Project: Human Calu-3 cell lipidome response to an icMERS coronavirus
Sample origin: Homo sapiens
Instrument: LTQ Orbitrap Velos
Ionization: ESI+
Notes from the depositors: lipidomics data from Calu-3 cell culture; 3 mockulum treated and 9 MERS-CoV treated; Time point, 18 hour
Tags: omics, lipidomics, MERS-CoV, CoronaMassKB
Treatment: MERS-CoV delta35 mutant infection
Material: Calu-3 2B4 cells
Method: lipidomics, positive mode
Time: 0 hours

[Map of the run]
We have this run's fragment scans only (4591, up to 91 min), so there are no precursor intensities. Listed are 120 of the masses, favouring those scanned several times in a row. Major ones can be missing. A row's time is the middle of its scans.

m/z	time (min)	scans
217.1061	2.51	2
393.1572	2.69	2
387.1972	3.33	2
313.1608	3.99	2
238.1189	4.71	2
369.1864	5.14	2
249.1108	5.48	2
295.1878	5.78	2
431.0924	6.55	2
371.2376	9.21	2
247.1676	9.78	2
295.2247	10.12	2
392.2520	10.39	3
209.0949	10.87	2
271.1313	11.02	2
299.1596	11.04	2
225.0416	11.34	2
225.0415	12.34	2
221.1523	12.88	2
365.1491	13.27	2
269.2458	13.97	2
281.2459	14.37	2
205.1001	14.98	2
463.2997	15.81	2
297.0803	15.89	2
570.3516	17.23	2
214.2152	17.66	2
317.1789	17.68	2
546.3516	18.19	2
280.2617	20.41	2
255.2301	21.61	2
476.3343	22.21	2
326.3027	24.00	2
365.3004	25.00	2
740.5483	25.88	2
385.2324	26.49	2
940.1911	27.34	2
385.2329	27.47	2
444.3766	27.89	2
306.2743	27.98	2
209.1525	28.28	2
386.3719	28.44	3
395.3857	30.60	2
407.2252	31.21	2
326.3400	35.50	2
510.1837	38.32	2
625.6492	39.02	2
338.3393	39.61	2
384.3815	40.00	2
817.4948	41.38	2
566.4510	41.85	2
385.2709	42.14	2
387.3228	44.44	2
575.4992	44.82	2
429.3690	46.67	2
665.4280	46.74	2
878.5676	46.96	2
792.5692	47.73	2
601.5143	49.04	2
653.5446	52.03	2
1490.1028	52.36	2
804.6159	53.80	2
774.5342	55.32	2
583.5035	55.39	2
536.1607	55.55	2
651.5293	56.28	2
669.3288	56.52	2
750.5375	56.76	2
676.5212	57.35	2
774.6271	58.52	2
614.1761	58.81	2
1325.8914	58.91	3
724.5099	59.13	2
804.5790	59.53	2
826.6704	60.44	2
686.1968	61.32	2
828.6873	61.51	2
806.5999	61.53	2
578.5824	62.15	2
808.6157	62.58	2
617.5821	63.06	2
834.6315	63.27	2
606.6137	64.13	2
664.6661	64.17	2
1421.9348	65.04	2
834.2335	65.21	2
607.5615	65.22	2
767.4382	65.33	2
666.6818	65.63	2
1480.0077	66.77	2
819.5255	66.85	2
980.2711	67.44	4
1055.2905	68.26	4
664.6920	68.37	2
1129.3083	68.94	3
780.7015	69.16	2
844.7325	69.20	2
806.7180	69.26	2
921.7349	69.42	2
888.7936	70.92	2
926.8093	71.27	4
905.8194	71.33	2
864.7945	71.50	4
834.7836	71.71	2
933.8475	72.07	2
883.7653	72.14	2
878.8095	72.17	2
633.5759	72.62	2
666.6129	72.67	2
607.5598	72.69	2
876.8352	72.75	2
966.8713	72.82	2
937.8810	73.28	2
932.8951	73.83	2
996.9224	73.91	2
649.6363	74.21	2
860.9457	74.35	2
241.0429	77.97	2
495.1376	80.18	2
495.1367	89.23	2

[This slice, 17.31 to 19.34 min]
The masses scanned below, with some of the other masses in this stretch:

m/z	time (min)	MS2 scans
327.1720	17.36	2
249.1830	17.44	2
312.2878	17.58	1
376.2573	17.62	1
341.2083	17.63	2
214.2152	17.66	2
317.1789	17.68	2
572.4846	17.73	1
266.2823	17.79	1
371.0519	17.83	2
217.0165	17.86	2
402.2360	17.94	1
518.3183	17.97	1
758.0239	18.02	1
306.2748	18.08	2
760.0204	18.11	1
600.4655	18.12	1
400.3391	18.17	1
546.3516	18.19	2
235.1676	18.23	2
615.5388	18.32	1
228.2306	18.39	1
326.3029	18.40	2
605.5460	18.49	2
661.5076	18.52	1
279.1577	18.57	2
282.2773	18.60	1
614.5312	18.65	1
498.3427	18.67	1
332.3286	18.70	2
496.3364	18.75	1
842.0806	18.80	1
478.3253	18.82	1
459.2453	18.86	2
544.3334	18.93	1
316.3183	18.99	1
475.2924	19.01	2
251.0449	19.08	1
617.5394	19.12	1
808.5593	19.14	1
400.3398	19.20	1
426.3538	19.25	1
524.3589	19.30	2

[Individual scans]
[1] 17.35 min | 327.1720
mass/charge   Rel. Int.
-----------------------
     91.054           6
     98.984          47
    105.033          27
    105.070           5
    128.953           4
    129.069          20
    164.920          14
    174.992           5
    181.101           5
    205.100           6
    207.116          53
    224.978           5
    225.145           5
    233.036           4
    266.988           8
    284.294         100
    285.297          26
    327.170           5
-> Ion formula probably C24H23O+.

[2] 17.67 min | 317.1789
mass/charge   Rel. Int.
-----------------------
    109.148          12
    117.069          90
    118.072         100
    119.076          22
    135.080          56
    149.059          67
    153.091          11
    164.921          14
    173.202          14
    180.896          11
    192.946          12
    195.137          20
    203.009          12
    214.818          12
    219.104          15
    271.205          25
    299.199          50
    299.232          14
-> By mass alone: 153.091 C9H13O2+, 117.069 C9H9+. No formula scored well. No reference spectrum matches.

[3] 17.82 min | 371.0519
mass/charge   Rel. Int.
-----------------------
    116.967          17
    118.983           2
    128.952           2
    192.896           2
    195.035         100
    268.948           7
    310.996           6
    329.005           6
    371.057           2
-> Reads as metal adduct ion. Estimated probability 0.78.

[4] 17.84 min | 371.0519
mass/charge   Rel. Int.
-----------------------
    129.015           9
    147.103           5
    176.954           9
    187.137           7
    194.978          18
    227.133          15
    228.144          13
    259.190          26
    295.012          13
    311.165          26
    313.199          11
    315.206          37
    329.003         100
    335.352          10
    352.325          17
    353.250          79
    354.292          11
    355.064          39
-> Reads as metal adduct ion. A better scan would help confirm this. Estimated probability 0.76.

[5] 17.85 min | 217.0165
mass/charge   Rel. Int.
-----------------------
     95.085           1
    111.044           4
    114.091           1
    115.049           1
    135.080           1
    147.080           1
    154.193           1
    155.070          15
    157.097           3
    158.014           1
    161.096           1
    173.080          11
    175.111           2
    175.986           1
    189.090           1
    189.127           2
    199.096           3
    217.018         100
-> By mass alone: 111.044 C6H7O2+. No formula scored well. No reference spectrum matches.

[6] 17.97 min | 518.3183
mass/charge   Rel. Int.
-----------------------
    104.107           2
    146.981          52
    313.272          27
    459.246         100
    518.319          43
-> A weak lead: LPC 16:0, C24H50NO7P, [M+Na]+. Estimated probability 0.64.
Peaks:
  146.981 = C2H5NaO4P+
  313.272 = C19H37O3+
  459.246 = C21H41NaO7P+
  518.319 = precursor

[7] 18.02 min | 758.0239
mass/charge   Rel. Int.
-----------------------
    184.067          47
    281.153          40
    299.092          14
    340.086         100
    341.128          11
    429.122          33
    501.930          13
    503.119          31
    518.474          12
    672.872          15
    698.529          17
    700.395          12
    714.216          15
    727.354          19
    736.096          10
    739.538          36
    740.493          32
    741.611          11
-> Reads as siloxane background ion. A better scan would help confirm this. Estimated probability 0.93.

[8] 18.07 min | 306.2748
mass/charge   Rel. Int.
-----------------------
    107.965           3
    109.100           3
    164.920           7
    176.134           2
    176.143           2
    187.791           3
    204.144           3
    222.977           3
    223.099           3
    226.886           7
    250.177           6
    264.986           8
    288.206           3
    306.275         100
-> Composition C18H37NNaO+; not identified further. Another ion of the same compound would help confirm this.

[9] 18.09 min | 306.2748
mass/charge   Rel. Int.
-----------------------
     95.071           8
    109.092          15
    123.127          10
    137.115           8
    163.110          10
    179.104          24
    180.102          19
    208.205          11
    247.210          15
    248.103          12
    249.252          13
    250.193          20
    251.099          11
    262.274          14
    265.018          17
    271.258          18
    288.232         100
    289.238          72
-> Ion formula probably C18H37NNaO+. Another ion of the same compound would help confirm this. Much of the strong signal is not assigned to this ion.

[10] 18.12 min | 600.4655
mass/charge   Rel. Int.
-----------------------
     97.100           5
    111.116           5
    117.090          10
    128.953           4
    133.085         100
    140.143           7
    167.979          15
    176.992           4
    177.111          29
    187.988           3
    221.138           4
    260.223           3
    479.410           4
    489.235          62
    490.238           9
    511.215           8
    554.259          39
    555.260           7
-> Likely Polidocanol, CCCCCCCCCCCCOCCOCCOCCOCCOCCOCCOCCOCCOCCO or a close isomer (C30H62O10, [M+NH4]+). Estimated probability 0.75. Likely class: Organooxygen compounds.
Peaks:
  97.100 = C7H13+
  111.116 = C8H15+
  117.090 = C6H13O2+
  133.085 = C6H13O3+
  177.111 = C8H17O4+

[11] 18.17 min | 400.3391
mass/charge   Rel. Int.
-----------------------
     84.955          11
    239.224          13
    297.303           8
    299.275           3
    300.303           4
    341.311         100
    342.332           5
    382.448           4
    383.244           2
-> Composition C23H46NO4+; not identified further. Much of the strong signal is not assigned to this ion.

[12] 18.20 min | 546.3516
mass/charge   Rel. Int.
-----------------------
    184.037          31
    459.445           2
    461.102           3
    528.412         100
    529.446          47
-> Composition C28H53NO7P+; not identified further. A better scan would help confirm this. Much of the strong signal is not assigned to this ion.

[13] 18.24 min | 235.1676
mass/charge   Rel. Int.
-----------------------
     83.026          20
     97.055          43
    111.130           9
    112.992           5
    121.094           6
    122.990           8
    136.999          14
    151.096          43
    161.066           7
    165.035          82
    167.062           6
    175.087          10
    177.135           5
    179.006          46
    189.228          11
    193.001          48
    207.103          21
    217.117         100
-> Composition C15H23O2+; not identified further. A better scan would help confirm this. Much of the strong signal is not assigned to this ion.

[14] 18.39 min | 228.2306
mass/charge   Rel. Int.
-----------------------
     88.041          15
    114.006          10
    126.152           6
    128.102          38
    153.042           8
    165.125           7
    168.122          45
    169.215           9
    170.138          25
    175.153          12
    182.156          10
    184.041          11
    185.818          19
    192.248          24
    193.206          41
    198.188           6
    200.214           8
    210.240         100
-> Ion formula probably C14H30NO+. Much of the strong signal is not assigned to this ion.

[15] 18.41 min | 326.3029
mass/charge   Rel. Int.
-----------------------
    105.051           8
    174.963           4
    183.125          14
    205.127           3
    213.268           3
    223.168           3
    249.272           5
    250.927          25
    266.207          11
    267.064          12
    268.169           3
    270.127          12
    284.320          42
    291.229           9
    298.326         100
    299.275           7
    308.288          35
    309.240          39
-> Ion formula probably C20H40NO2+. Much of the strong signal is not assigned to this ion.

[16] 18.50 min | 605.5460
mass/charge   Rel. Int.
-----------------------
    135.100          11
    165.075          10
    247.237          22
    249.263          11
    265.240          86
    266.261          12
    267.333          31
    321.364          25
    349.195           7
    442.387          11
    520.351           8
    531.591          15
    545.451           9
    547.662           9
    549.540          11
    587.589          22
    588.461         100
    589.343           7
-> Ion formula probably C39H73O4+.

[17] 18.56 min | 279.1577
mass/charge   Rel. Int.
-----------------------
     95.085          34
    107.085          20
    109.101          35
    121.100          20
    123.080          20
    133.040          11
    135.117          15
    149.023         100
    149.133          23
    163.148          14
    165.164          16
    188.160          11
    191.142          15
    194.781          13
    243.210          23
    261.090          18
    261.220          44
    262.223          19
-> Ion C16H23O4+, likely [M+H]+ of C16H22O4; structure open. Estimated probability 0.81.
Peaks:
  95.085 = C7H11+
  107.085 = C8H11+
  109.101 = C8H13+
  121.100 = C9H13+
  123.080 = C8H11O+
  135.117 = C10H15+
  149.023 = C8H5O3+
  149.133 = C11H17+
  163.148 = C12H19+
  165.164 = C12H21+
  191.142 = C13H19O+

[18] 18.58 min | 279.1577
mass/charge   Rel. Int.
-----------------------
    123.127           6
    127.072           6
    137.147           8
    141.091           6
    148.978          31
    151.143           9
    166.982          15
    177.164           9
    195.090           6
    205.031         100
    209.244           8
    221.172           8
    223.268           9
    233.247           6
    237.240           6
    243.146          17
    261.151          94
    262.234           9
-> Composition C16H23O4+; not identified further. A better scan would help confirm this. Much of the strong signal is not assigned to this ion.

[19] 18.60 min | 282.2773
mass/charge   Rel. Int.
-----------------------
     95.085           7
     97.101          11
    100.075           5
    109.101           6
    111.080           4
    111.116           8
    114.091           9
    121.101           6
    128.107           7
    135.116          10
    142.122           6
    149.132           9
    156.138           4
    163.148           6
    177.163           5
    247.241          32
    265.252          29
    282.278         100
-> A weak lead: FA 18:1 amide, C18H35NO, [M+H]+. Estimated probability 0.61.
Peaks:
  95.085 = C7H11+
  97.101 = C7H13+
  100.075 = C5H10NO+
  109.101 = C8H13+
  111.080 = C7H11O+
  111.116 = C8H15+
  114.091 = C6H12NO+
  121.101 = C9H13+
  128.107 = C7H14NO+
  135.116 = C10H15+
  142.122 = C8H16NO+
  149.132 = C11H17+
  156.138 = C9H18NO+
  247.241 = C18H31+
  265.252 = C18H33O+
  282.278 = precursor

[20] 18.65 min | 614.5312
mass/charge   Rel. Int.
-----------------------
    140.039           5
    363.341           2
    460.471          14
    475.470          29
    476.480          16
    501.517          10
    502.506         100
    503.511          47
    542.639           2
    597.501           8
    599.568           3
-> Reads as inorganic or metal-containing ion. A better scan would help confirm this. Estimated probability 0.78.

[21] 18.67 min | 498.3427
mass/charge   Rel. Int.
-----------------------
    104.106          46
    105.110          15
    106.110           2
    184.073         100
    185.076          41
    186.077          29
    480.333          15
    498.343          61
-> Composition C24H51NO7P+; not identified further. Estimated probability 0.93. Likely class: Glycerophospholipids. What was isolated is the M+2 isotope of that ion.

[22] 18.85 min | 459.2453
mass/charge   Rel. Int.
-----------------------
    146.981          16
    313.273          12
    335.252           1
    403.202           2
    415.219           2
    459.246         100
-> Tentatively C=COP(=O)(O)OCC(O)COC(=O)CCCCCCCCCCCCCCC or a related isomer (C21H41O7P, [M+Na]+). Estimated probability 0.51.
Peaks:
  146.981 = C2H5NaO4P+
  313.273 = C19H37O3+
  415.219 = C19H37NaO6P+
  459.246 = precursor
Chance of each structure for C21H41O7P [M+Na]+:
  C=COP(=O)(O)OCC(O)COC(=O)CCCCCCCCCCCCCCC, p=25%
  CCCCCCCCCCCCCCCC(=O)OCC(O)COP1(=O)OCCO1 (in silico), p=10%
  something else, p=65%

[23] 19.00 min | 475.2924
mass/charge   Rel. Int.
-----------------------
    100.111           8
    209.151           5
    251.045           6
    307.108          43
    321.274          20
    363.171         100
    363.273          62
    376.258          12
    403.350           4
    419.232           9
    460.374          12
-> Tentatively bis(2,4-ditert-butylphenyl) hydrogen phosphate, CC(C)(C)c1ccc(OP(=O)(O)Oc2ccc(C(C)(C)C)cc2C(C)(C)C)c(C(C)(C)C)c1 (C28H43O4P, [M+H]+). A better scan would help confirm this. Estimated probability 0.52.
Peaks:
  307.108 = C16H20O4P+
  363.171 = C20H28O4P+
  419.232 = C24H36O4P+
Chance of each structure for C28H43O4P [M+H]+:
  bis(2,4-ditert-butylphenyl) hydrogen phosphate, CC(C)(C)c1ccc(OP(=O)(O)Oc2ccc(C(C)(C)C)cc2C(C)(C)C)c(C(C)(C)C)c1, p=52%
  something else, p=48%

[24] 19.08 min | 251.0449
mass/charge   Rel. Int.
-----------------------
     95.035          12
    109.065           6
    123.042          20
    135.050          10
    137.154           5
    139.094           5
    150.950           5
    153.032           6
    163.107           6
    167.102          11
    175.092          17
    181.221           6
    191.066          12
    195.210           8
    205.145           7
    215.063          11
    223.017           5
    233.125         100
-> By mass alone: 109.065 C7H9O+. No formula scored well. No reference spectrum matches.

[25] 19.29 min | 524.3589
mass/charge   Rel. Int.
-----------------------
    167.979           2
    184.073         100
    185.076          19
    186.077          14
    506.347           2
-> Composition C26H53NO7P+; not identified further. What was isolated is the M+2 isotope of that ion. Estimated probability 0.91.

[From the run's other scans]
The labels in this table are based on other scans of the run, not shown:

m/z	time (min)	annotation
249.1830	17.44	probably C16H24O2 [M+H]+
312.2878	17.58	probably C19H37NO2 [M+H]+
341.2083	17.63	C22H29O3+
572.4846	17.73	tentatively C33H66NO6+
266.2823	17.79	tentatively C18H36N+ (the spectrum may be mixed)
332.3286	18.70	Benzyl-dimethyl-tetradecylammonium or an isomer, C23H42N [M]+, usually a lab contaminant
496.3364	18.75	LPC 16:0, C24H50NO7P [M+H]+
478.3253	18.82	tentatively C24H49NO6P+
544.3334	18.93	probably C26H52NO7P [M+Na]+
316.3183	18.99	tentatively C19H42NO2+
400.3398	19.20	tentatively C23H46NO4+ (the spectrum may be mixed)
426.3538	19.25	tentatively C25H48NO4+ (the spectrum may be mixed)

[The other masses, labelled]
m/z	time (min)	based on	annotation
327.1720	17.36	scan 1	tentatively C24H23O+
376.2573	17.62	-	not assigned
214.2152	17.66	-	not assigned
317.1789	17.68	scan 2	not assigned
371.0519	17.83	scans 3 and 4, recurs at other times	probably a metal adduct ion (perhaps background, or a peak's tail)
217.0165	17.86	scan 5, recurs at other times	not assigned (perhaps background, or a peak's tail)
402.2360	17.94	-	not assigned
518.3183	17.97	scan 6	tentatively LPC 16:0, C24H50NO7P [M+Na]+
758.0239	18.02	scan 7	probably a siloxane background ion
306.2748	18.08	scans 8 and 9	probably C18H37NNaO+
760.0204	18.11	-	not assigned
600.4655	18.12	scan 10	likely Polidocanol or an isomer, C30H62O10 [M+NH4]+, usually a lab contaminant
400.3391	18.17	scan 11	probably C23H46NO4+ (the spectrum may be mixed)
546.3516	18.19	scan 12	probably C28H53NO7P+ (the spectrum may be mixed)
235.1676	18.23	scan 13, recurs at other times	probably C15H23O2+ (the spectrum may be mixed) (perhaps background, or a peak's tail)
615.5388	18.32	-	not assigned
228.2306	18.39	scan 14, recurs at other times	tentatively C14H30NO+ (the spectrum may be mixed) (perhaps background, or a peak's tail)
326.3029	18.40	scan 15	tentatively C20H40NO2+ (the spectrum may be mixed)
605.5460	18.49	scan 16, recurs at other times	tentatively C39H73O4+ (perhaps background, or a peak's tail)
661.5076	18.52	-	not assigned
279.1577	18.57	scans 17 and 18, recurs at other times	probably C16H22O4 [M+H]+ (perhaps background, or a peak's tail)
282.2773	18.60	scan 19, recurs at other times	tentatively FA 18:1 amide, C18H35NO [M+H]+, usually a lab contaminant (perhaps background, or a peak's tail)
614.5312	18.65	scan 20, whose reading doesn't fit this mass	not assigned
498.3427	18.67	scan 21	perhaps an isotope peak of C24H51NO7P+
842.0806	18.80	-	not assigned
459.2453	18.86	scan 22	tentatively C=COP(=O)(O)OCC(O)COC(=O)CCCCCCCCCCCCCCC or an isomer, C21H41O7P [M+Na]+
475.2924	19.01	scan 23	tentatively bis(2,4-ditert-butylphenyl) hydrogen phosphate, C28H43O4P [M+H]+, usually a lab contaminant
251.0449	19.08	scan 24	not assigned
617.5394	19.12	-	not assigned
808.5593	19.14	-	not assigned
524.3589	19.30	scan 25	perhaps an isotope peak of C26H53NO7P+